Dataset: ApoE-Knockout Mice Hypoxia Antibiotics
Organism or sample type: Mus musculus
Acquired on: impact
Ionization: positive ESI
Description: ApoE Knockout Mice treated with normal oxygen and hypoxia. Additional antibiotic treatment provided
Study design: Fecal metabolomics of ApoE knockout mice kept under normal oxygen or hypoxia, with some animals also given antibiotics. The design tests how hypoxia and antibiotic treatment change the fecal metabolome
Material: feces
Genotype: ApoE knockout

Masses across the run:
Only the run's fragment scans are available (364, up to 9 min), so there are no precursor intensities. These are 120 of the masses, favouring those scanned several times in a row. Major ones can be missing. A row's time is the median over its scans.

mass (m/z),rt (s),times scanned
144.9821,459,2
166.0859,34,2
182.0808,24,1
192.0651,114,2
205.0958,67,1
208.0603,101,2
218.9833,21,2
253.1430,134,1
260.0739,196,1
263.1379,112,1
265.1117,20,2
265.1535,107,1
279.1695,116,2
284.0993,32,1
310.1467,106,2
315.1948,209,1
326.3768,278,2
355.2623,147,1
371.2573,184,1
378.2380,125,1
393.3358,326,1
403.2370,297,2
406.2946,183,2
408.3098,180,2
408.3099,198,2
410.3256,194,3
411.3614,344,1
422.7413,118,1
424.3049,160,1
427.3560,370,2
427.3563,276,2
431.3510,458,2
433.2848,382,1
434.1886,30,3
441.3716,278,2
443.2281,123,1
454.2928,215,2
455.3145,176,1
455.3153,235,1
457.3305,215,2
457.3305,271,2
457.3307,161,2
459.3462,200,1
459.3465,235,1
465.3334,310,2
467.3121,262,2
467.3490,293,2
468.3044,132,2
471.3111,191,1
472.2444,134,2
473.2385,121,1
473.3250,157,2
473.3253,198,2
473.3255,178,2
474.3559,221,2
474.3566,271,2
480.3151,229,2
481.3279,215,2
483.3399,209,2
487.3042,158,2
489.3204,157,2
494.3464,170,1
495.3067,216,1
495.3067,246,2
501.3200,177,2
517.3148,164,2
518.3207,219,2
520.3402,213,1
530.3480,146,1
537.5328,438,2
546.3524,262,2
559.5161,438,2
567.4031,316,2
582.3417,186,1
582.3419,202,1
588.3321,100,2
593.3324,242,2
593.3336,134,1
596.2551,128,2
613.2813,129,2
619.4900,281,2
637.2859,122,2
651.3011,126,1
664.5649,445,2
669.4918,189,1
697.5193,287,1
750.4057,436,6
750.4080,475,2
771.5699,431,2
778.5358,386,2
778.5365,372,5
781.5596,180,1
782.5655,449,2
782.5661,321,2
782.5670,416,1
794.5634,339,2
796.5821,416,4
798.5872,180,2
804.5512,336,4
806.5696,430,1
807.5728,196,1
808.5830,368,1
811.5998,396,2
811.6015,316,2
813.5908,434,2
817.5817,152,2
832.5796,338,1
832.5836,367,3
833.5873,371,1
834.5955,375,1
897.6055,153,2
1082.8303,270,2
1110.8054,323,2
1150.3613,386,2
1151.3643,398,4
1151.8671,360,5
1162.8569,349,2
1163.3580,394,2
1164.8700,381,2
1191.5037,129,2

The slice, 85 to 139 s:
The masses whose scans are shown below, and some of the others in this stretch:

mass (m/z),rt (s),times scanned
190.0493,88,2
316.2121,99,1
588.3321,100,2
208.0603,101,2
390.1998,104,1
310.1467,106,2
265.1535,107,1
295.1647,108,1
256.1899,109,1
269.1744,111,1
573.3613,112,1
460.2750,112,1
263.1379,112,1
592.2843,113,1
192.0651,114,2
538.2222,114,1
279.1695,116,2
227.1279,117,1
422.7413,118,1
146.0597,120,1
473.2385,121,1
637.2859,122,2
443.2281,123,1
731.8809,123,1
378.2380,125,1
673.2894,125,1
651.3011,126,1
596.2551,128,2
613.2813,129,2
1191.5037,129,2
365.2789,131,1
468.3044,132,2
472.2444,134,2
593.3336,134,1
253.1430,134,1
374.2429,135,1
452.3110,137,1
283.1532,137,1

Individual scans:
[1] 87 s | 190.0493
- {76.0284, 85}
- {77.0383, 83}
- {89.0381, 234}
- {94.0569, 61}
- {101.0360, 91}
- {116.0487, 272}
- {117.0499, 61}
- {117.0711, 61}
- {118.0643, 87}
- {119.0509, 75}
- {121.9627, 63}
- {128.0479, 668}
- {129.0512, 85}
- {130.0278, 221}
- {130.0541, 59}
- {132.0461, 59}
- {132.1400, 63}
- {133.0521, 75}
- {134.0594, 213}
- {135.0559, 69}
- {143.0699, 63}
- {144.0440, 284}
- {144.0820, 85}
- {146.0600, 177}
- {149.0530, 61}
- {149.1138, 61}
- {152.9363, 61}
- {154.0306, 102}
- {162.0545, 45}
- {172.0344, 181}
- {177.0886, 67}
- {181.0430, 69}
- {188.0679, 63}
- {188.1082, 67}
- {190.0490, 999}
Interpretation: Ion C10H8NO3+, likely [M+H]+ of C10H7NO3; structure open.
Chance of each structure for C10H7NO3 [M+H]+: O=C(O)c1c[nH]c(=O)c2ccccc12, p=24%; 4-oxo-1H-quinoline-3-carboxylic acid, O=C(O)c1cnc2ccccc2c1O, p=4%; none of these, p=72%
Fragment ions: 190.0490 C10H8NO3+ precursor; 162.0545 C9H8NO2+ (CO lost); 146.0600 C9H8NO+ (CO2 lost); 144.0440 C9H6NO+ (CH2O2 lost); 134.0594 C8H8NO+ (C2O2 lost); 133.0521 C8H7NO+•; 128.0479 C9H6N+ (CH2O3 lost); 118.0643 C8H8N+ (C2O3 lost); 116.0487 C8H6N+ (C2H2O3 lost); 89.0381 C7H5+ (C3H3NO3 lost); 77.0383 C6H5+ (C4H3NO3 lost)

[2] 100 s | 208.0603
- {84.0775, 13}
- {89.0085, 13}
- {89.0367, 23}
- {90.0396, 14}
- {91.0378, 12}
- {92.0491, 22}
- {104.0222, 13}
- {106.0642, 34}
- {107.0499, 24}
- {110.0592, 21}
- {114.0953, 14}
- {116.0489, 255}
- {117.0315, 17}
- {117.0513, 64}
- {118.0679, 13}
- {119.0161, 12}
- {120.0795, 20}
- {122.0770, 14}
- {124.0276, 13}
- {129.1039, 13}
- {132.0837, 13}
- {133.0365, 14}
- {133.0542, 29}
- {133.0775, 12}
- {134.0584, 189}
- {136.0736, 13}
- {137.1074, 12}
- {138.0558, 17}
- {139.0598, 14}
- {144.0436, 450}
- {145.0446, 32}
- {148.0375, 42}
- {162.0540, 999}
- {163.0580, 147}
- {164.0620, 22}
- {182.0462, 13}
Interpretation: Ion C10H10NO4+, likely [M+H]+ of C10H9NO4; structure open.
Chance of each structure for C10H9NO4 [M+H]+: 2-(7-hydroxy-2-oxo-1,3-dihydroindol-3-yl)acetic acid, O=C(O)CC1C(=O)Nc2c(O)cccc21, p=14%; 2-(6-hydroxy-2-oxo-1,3-dihydroindol-3-yl)acetic acid, O=C(O)CC1C(=O)Nc2cc(O)ccc21, p=5%; 2-(5-hydroxy-2-oxo-1,3-dihydroindol-3-yl)acetic acid, O=C(O)CC1C(=O)Nc2ccc(O)cc21 (in silico), p=3%; none of these, p=78%
Fragment ions: 162.0540 C9H8NO2+ (CH2O2 lost); 148.0375 C8H6NO2+ (C2H4O2 lost); 144.0436 C9H6NO+ (CH2O2 + H2O lost); 134.0584 C8H8NO+ (C2H2O3 lost); 116.0489 C8H6N+ (C2H4O4 lost)

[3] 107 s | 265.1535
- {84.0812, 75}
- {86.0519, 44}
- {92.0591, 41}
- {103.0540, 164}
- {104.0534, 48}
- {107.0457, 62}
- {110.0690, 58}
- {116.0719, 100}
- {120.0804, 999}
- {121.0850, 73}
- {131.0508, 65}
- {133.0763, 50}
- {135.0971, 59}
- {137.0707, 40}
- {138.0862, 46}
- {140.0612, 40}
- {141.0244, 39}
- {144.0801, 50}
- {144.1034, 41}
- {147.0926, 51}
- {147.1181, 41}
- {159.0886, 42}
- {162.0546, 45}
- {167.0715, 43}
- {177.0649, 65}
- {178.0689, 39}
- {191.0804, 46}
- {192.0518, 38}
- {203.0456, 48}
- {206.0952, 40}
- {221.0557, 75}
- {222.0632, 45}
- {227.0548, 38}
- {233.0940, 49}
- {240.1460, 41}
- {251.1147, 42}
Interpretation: Ion C14H21N2O3+, likely [M+H]+ of C14H20N2O3; structure open.
Fragment ions: 191.0804 C10H11N2O2+ (C4H10O lost); 177.0649 C9H9N2O2+ (C5H12O lost); 162.0546 C9H8NO2+ (C5H13NO lost); 144.0801 C10H10N+ (C4H11NO3 lost); 133.0763 C8H9N2+ (C6H12O3 lost); 120.0804 C8H10N+ (C6H11NO3 lost); 103.0540 C8H7+ (C6H14N2O3 lost); 84.0812 C5H10N+ (C9H11NO3 lost)

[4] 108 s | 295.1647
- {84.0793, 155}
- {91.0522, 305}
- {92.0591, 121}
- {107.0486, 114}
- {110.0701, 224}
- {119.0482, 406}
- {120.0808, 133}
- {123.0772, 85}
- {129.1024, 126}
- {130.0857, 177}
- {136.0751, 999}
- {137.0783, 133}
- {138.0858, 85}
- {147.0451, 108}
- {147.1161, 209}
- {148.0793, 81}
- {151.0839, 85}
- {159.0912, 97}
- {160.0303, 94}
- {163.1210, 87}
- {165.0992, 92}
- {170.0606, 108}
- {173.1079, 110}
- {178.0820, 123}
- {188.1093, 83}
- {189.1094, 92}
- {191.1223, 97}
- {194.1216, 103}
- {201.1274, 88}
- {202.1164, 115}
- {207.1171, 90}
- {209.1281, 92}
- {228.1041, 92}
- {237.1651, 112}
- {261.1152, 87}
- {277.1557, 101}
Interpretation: Ion C15H23N2O4+, likely [M+H]+ of C15H22N2O4; structure open.
Fragment ions: 209.1281 C11H17N2O2+ (C4H6O2 lost); 201.1274 C14H17O+ (CH6N2O3 lost); 159.0912 C10H11N2+ (C5H12O4 lost); 147.1161 C11H15+ (C4H8N2O4 lost); 136.0751 C8H10NO+ (C7H13NO3 lost); 130.0857 C6H12NO2+ (C9H11NO2 lost); 129.1024 C6H13N2O+ (C9H10O3 lost); 120.0808 C8H10N+ (C7H13NO4 lost); 119.0482 C8H7O+ (C7H16N2O3 lost); 107.0486 C7H7O+ (C8H16N2O3 lost); 84.0793 C5H10N+

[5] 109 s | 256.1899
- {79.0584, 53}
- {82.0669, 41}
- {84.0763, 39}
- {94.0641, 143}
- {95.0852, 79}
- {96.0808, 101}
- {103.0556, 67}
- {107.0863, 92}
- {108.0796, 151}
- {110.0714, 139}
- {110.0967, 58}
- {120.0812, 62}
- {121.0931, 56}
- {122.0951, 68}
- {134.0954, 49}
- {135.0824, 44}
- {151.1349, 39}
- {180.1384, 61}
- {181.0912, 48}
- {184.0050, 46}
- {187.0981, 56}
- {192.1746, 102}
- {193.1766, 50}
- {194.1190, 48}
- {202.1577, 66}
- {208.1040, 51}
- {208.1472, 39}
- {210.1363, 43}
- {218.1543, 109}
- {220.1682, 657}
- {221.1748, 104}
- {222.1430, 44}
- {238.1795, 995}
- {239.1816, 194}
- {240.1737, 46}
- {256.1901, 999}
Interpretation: Ion C14H26NO3+, likely [M+H]+ of C14H25NO3; structure open.
Fragment ions: 256.1901 C14H26NO3+ precursor; 238.1795 C14H24NO2+ (H2O lost); 221.1748 C14H23NO+•; 220.1682 C14H22NO+ (2 H2O lost); 202.1577 C14H20N+ (3 H2O lost); 192.1746 C13H22N+ (CH2O2 + H2O lost); 180.1384 C11H18NO+ (C3H8O2 lost); 134.0954 C9H12N+; 122.0951 C8H12N+ (C6H14O3 lost); 110.0967 C7H12N+ (C7H14O3 lost); 108.0796 C7H10N+ (C7H16O3 lost); 96.0808 C6H10N+ (C8H16O3 lost); 95.0852 C7H11+ (C7H15NO3 lost); 94.0641 C6H8N+ (C8H18O3 lost)

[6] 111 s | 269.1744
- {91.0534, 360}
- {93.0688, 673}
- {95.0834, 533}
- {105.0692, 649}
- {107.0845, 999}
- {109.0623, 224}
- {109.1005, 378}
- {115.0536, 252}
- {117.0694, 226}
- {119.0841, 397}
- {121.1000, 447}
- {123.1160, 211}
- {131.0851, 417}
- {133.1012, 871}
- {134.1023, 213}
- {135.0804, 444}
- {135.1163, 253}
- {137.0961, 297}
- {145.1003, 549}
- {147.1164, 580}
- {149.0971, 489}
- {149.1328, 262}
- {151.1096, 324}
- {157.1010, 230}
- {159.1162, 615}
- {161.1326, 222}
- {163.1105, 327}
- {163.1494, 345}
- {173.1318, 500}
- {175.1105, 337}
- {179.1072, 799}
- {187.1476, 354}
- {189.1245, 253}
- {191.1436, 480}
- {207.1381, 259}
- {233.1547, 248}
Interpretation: Composition C15H25O4+; not identified further.
Chance of each structure for C15H24O4 [M+H]+: Deoxydihydro-artemisinin, CC1CCC2C(C)C(O)OC3OC4(C)CCC1C32O4, p=6%; CC1CCC2C(C)COC3OC4(C)CCC1C32OO4, p=4%; none of these, p=90%
Fragment ions: 207.1381 C13H19O2+ (C2H6O2 lost); 187.1476 C14H19+; 175.1105 C12H15O+; 173.1318 C13H17+; 163.1105 C11H15O+ (C4H10O3 lost); 161.1326 C12H17+ (C3H8O4 lost); 159.1162 C12H15+; 157.1010 C12H13+; 147.1164 C11H15+ (C4H10O4 lost); 145.1003 C11H13+; 137.0961 C9H13O+ (C6H12O3 lost); 135.1163 C10H15+ (C5H10O4 lost); 135.0804 C9H11O+ (C6H14O3 lost); 133.1012 C10H13+ (C5H12O4 lost); 131.0851 C10H11+; 123.1160 C9H15+ (C6H10O4 lost); 121.1000 C9H13+ (C6H12O4 lost); 119.0841 C9H11+ (C6H14O4 lost); 117.0694 C9H9+; 115.0536 C9H7+; 109.1005 C8H13+ (C7H12O4 lost); 107.0845 C8H11+ (C7H14O4 lost); 105.0692 C8H9+ (C7H16O4 lost); 93.0688 C7H9+ (C8H16O4 lost); 91.0534 C7H7+ (C8H18O4 lost)

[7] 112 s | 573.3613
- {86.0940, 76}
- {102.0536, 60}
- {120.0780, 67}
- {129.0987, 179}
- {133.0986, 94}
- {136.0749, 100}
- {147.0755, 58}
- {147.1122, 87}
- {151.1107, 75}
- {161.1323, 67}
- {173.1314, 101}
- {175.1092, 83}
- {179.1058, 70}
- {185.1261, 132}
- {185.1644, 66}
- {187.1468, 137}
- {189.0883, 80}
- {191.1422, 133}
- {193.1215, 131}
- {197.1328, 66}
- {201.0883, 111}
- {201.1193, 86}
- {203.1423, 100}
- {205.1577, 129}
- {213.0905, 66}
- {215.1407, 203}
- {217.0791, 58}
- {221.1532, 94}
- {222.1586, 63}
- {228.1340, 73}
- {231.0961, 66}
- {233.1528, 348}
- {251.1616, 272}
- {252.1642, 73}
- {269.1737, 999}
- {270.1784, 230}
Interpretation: Composition C30H53O10+; not identified further.
Fragment ions: 269.1737 C15H25O4+; 251.1616 C15H23O3+; 233.1528 C15H21O2+; 221.1532 C14H21O2+; 215.1407 C15H19O+; 213.0905 C14H13O2+; 205.1577 C14H21O+; 203.1423 C14H19O+; 193.1215 C12H17O2+; 191.1422 C13H19O+; 187.1468 C14H19+; 179.1058 C11H15O2+; 173.1314 C13H17+; 161.1323 C12H17+; 151.1107 C10H15O+

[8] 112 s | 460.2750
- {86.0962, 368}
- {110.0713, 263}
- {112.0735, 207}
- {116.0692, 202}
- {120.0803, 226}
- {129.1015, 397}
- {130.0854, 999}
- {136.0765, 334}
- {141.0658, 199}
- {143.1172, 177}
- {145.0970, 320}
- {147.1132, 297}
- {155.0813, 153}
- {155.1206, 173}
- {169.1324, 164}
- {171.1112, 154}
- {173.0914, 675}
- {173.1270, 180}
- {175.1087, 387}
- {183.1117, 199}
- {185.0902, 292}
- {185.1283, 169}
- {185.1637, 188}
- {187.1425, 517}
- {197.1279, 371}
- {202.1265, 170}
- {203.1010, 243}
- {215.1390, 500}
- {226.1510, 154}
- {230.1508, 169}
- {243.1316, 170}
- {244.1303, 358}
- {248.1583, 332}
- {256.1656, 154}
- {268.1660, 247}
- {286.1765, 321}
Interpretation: Fragments with one fitting formula: 120.0803 C8H10N+, 116.0692 C5H10NO2+, 86.0962 C5H12N+. Commonly read as 120.0803 (phenylalanine immonium), 86.0962 (leucine or isoleucine immonium), though other structures fit.

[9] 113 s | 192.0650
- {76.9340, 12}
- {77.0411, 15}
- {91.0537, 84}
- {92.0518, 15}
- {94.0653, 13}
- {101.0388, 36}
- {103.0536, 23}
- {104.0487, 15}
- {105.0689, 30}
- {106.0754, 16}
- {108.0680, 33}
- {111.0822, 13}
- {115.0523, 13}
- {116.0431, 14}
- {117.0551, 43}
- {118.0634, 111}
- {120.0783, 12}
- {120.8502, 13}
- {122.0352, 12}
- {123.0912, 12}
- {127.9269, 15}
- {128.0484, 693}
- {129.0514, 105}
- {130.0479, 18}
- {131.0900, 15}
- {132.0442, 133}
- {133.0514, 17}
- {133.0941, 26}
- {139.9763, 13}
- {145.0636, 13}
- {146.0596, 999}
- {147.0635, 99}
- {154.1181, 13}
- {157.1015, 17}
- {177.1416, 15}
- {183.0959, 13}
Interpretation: Level 3: C10H9NO3 | [M+H]+ | (2-oxo-2,3-dihydro-1H-indol-3-yl)acetic acid or isomer | O=C(O)CC1C(O)=Nc2ccccc21 Ambiguous: 2-oxo-1,2,3,4-tetrahydroquinoline-4-carboxylic acid (O=C1CC(C(=O)O)c2ccccc2N1) fits too.
Fragment ions: 146.0596 C9H8NO+ (CH2O2 lost); 132.0442 C8H6NO+ (C2H4O2 lost); 128.0484 C9H6N+ (CH2O2 + H2O lost); 104.0487 C7H6N+ (C3H4O3 lost); 101.0388 C8H5+ (C2H5NO3 lost); 91.0537 C7H7+ (C3H3NO3 lost)

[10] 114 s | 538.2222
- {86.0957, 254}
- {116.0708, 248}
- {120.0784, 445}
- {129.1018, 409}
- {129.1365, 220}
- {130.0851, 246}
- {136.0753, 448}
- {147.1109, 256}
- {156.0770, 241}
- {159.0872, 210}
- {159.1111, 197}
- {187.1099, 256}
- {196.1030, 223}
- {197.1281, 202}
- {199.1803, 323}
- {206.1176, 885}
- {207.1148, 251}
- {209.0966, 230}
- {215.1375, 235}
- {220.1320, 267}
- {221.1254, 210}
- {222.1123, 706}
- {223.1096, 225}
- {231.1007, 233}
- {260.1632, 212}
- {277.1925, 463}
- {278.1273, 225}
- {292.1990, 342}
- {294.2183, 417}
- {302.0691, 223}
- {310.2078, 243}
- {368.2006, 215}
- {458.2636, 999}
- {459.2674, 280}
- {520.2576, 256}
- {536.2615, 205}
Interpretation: Ion C25H36N3O8S+, likely [M+H]+ of C25H35N3O8S; structure open. A better scan would help confirm this.
Fragment ions: 458.2636 C25H36N3O5+ (SO3 lost); 302.0691 C12H16NO6S+; 292.1990 C16H26N3O2+; 278.1273 C17H16N3O+; 260.1632 C16H22NO2+; 231.1007 C14H15O3+; 222.1123 C12H16NO3+; 220.1320 C13H18NO2+; 215.1375 C10H19N2O3+; 209.0966 C10H15N3S+•; 206.1176 C12H16NO2+; 199.1803 C11H23N2O+; 197.1281 C10H17N2O2+; 196.1030 C10H16N2S+•; 187.1099 C13H15O+; 159.1111 C7H15N2O2+; 136.0753 C8H10NO+; 130.0851 C6H12NO2+; 129.1018 C6H13N2O+; 116.0708 C5H10NO2+; 86.0957 C5H12N+

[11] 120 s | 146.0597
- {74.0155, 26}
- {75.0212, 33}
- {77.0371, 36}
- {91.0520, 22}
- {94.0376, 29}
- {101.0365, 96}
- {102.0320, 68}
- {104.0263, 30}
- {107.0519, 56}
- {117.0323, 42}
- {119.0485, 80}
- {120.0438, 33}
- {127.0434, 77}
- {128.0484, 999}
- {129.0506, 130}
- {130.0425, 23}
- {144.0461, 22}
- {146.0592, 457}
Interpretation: Composition C9H8NO+; not identified further. A better scan would help confirm this.
Fragment ions: 146.0592 C9H8NO+ precursor; 128.0484 C9H6N+ (H2O lost); 119.0485 C8H7O+ (HCN lost); 117.0323 C8H5O+ (CH3N lost)

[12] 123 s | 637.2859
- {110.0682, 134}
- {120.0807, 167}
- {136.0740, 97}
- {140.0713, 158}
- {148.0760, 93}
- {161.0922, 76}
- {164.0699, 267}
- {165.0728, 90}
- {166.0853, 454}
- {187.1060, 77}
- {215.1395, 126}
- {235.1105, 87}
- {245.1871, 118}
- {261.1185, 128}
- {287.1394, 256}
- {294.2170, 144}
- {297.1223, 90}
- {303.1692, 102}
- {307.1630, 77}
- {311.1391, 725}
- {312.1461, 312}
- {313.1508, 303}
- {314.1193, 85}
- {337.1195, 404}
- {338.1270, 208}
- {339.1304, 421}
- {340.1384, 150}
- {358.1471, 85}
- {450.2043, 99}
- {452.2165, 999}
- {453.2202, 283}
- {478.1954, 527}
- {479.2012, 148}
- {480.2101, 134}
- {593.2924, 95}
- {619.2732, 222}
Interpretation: Ion C33H41N4O9+, likely [M+H]+ of C33H40N4O9; structure open.
Chance of each structure for C33H40N4O9 [M+H]+: CC1=C(CCC(=O)O)C(=Cc2[nH]c(CC3NC(=O)C(C(O)CO)=C3C)c(C)c2CCC(=O)O)N=C1C=C1NC(=O)C(C)=C1CCO (in silico), p=6%; Cc1c(C=O)[nH]c(Cc2[nH]c3c(c2C)C(=O)C(C(=O)O)C3c2[nH]c(CC3NC(=O)C(CO)C3C)c(C)c2CCC(=O)O)c1CCO (in silico), p=4%; none of these, p=90%
Fragment ions: 619.2732 C33H39N4O8+ (H2O lost); 593.2924 C32H41N4O7+ (CO2 lost); 480.2101 C26H30N3O6+ (C7H11NO3 lost); 478.1954 C26H28N3O6+ (C7H13NO3 lost); 452.2165 C25H30N3O5+ (C8H11NO4 lost); 450.2043 C30H28NO3+; 358.1471 C16H24NO8+; 340.1384 C16H22NO7+; 339.1304 C19H19N2O4+; 338.1270 C22H16N3O+; 337.1195 C24H17O2+; 314.1193 C9H20N3O9+; 312.1461 C21H18N3+; 311.1391 C18H19N2O3+; 307.1630 C16H23N2O4+; 303.1692 C17H23N2O3+; 297.1223 C17H17N2O3+; 294.2170 C16H28N3O2+; 287.1394 C19H17N3+•; 261.1185 C9H17N4O5+; 235.1105 C17H15O+; 215.1395 C13H17N3+•; 187.1060 C8H15N2O3+; 166.0853 C9H12NO2+; 164.0699 C9H10NO2+; 161.0922 C6H13N2O3+; 120.0807 C8H10N+

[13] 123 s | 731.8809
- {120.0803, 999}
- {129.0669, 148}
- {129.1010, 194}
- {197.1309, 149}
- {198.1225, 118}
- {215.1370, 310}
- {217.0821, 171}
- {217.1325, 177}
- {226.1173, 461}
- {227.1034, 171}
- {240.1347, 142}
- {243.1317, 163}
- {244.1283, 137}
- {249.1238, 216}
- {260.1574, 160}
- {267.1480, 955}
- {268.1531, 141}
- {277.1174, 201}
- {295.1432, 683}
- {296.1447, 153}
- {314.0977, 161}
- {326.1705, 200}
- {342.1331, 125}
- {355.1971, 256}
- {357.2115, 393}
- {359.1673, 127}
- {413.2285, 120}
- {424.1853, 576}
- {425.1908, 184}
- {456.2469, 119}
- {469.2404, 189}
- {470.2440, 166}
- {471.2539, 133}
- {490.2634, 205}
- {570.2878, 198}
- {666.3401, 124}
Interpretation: Fragments with one fitting formula: 120.0803 C8H10N+. Commonly read as 120.0803 (phenylalanine immonium), though other structures fit.

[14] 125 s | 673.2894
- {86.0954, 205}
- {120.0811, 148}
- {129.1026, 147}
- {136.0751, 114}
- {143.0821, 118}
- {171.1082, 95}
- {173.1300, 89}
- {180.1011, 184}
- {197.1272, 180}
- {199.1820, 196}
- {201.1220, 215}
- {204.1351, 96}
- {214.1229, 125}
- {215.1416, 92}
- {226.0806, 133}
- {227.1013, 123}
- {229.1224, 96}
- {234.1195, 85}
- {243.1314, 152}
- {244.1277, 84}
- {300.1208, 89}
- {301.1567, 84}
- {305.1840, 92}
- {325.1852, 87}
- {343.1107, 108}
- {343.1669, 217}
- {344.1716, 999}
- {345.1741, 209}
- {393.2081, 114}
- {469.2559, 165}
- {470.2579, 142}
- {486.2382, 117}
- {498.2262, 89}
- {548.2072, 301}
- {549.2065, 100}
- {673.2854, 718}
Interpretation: Fragments with one fitting formula: 120.0811 C8H10N+, 86.0954 C5H12N+. Commonly read as 86.0954 (leucine or isoleucine immonium), though other structures fit.

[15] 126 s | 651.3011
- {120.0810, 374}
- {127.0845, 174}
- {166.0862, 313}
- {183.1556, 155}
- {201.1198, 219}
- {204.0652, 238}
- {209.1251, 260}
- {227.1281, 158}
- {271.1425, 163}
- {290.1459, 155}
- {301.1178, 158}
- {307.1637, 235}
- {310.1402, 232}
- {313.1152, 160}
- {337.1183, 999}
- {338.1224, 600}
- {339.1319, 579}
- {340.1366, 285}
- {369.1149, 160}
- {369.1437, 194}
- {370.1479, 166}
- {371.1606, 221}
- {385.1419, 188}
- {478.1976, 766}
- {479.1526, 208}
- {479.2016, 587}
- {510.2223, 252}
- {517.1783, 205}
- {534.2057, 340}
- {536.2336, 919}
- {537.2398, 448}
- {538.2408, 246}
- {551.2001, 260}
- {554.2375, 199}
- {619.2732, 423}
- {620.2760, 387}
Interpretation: Precursor loses CH4O to 619.2732. Fragments with one fitting formula: 166.0862 C9H12NO2+, 120.0810 C8H10N+. Commonly read as 120.0810 (phenylalanine immonium), though other structures fit.

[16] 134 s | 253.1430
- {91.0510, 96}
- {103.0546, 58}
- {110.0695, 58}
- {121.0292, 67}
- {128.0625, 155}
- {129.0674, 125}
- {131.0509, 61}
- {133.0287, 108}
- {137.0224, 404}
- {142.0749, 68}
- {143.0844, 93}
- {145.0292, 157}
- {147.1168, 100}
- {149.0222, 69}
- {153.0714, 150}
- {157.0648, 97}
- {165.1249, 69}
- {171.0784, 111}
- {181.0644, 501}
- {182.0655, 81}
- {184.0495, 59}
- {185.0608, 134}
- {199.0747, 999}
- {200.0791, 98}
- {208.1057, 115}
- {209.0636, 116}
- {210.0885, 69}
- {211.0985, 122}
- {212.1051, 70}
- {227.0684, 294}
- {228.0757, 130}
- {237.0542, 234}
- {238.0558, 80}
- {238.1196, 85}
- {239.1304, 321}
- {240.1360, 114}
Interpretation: Fragments with one fitting formula: 147.1168 C11H15+, 103.0546 C8H7+.

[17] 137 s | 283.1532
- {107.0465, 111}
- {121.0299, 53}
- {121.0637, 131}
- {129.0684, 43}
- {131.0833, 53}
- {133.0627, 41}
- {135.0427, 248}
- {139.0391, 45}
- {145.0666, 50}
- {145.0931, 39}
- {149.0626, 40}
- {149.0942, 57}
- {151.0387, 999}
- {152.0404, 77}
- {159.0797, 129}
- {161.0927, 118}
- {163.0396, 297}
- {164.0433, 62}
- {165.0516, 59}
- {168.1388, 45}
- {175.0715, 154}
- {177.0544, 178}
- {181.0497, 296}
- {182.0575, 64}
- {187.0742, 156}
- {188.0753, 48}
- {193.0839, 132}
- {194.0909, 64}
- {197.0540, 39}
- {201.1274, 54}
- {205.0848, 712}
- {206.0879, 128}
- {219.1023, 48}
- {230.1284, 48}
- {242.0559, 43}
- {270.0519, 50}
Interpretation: Ion C15H23O5+, likely [M+H]+ of C15H22O5; structure open.
Fragment ions: 205.0848 C12H13O3+; 201.1274 C14H17O+; 193.0839 C11H13O3+ (C4H10O2 lost); 187.0742 C12H11O2+; 181.0497 C9H9O4+ (C6H14O lost); 151.0387 C8H7O3+ (C7H16O2 lost); 139.0391 C7H7O3+ (C8H16O2 lost); 135.0427 C8H7O2+ (C7H16O3 lost); 129.0684 C10H9+; 121.0637 C8H9O+ (C7H14O4 lost)

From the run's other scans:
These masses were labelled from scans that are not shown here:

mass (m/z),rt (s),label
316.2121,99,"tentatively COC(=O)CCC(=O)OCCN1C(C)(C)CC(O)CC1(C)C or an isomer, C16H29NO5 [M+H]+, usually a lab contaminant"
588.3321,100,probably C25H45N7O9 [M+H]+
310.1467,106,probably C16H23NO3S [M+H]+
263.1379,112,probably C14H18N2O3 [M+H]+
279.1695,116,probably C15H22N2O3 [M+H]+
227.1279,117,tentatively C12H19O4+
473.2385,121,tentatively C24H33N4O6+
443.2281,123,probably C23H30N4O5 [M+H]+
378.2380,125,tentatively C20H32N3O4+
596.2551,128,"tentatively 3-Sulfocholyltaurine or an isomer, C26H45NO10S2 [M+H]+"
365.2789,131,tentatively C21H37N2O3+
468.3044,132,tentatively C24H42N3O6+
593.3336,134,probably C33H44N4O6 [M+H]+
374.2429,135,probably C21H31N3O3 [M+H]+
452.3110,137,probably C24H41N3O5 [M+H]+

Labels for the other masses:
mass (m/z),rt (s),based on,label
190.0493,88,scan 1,probably C10H7NO3 [M+H]+
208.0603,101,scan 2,probably C10H9NO4 [M+H]+
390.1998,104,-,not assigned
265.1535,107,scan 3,probably C14H20N2O3 [M+H]+
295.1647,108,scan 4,probably C15H22N2O4 [M+H]+
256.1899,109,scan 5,probably C14H25NO3 [M+H]+
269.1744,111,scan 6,C15H25O4+
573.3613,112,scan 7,C30H53O10+
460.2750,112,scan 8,not assigned
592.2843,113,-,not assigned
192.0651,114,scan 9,"tentatively (2-oxo-2,3-dihydro-1H-indol-3-yl)acetic acid or an isomer, C10H9NO3 [M+H]+"
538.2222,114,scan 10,probably C25H35N3O8S [M+H]+
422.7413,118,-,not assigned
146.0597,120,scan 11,probably C9H8NO+
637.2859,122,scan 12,probably C33H40N4O9 [M+H]+
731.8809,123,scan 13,not assigned
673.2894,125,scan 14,not assigned
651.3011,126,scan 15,not assigned
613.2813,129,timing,probably [M+NH4]+ of the molecule that gives 596.2551 (tentatively 3-Sulfocholyltaurine or an isomer)
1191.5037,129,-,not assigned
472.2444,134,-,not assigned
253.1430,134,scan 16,not assigned
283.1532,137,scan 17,probably C15H22O5 [M+H]+

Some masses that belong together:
- At 128 s, 2 masses probably come from one molecule, tentatively 3-Sulfocholyltaurine or an isomer (C26H45NO10S2): 596.2551 [M+H]+ and 613.2813 [M+NH4]+.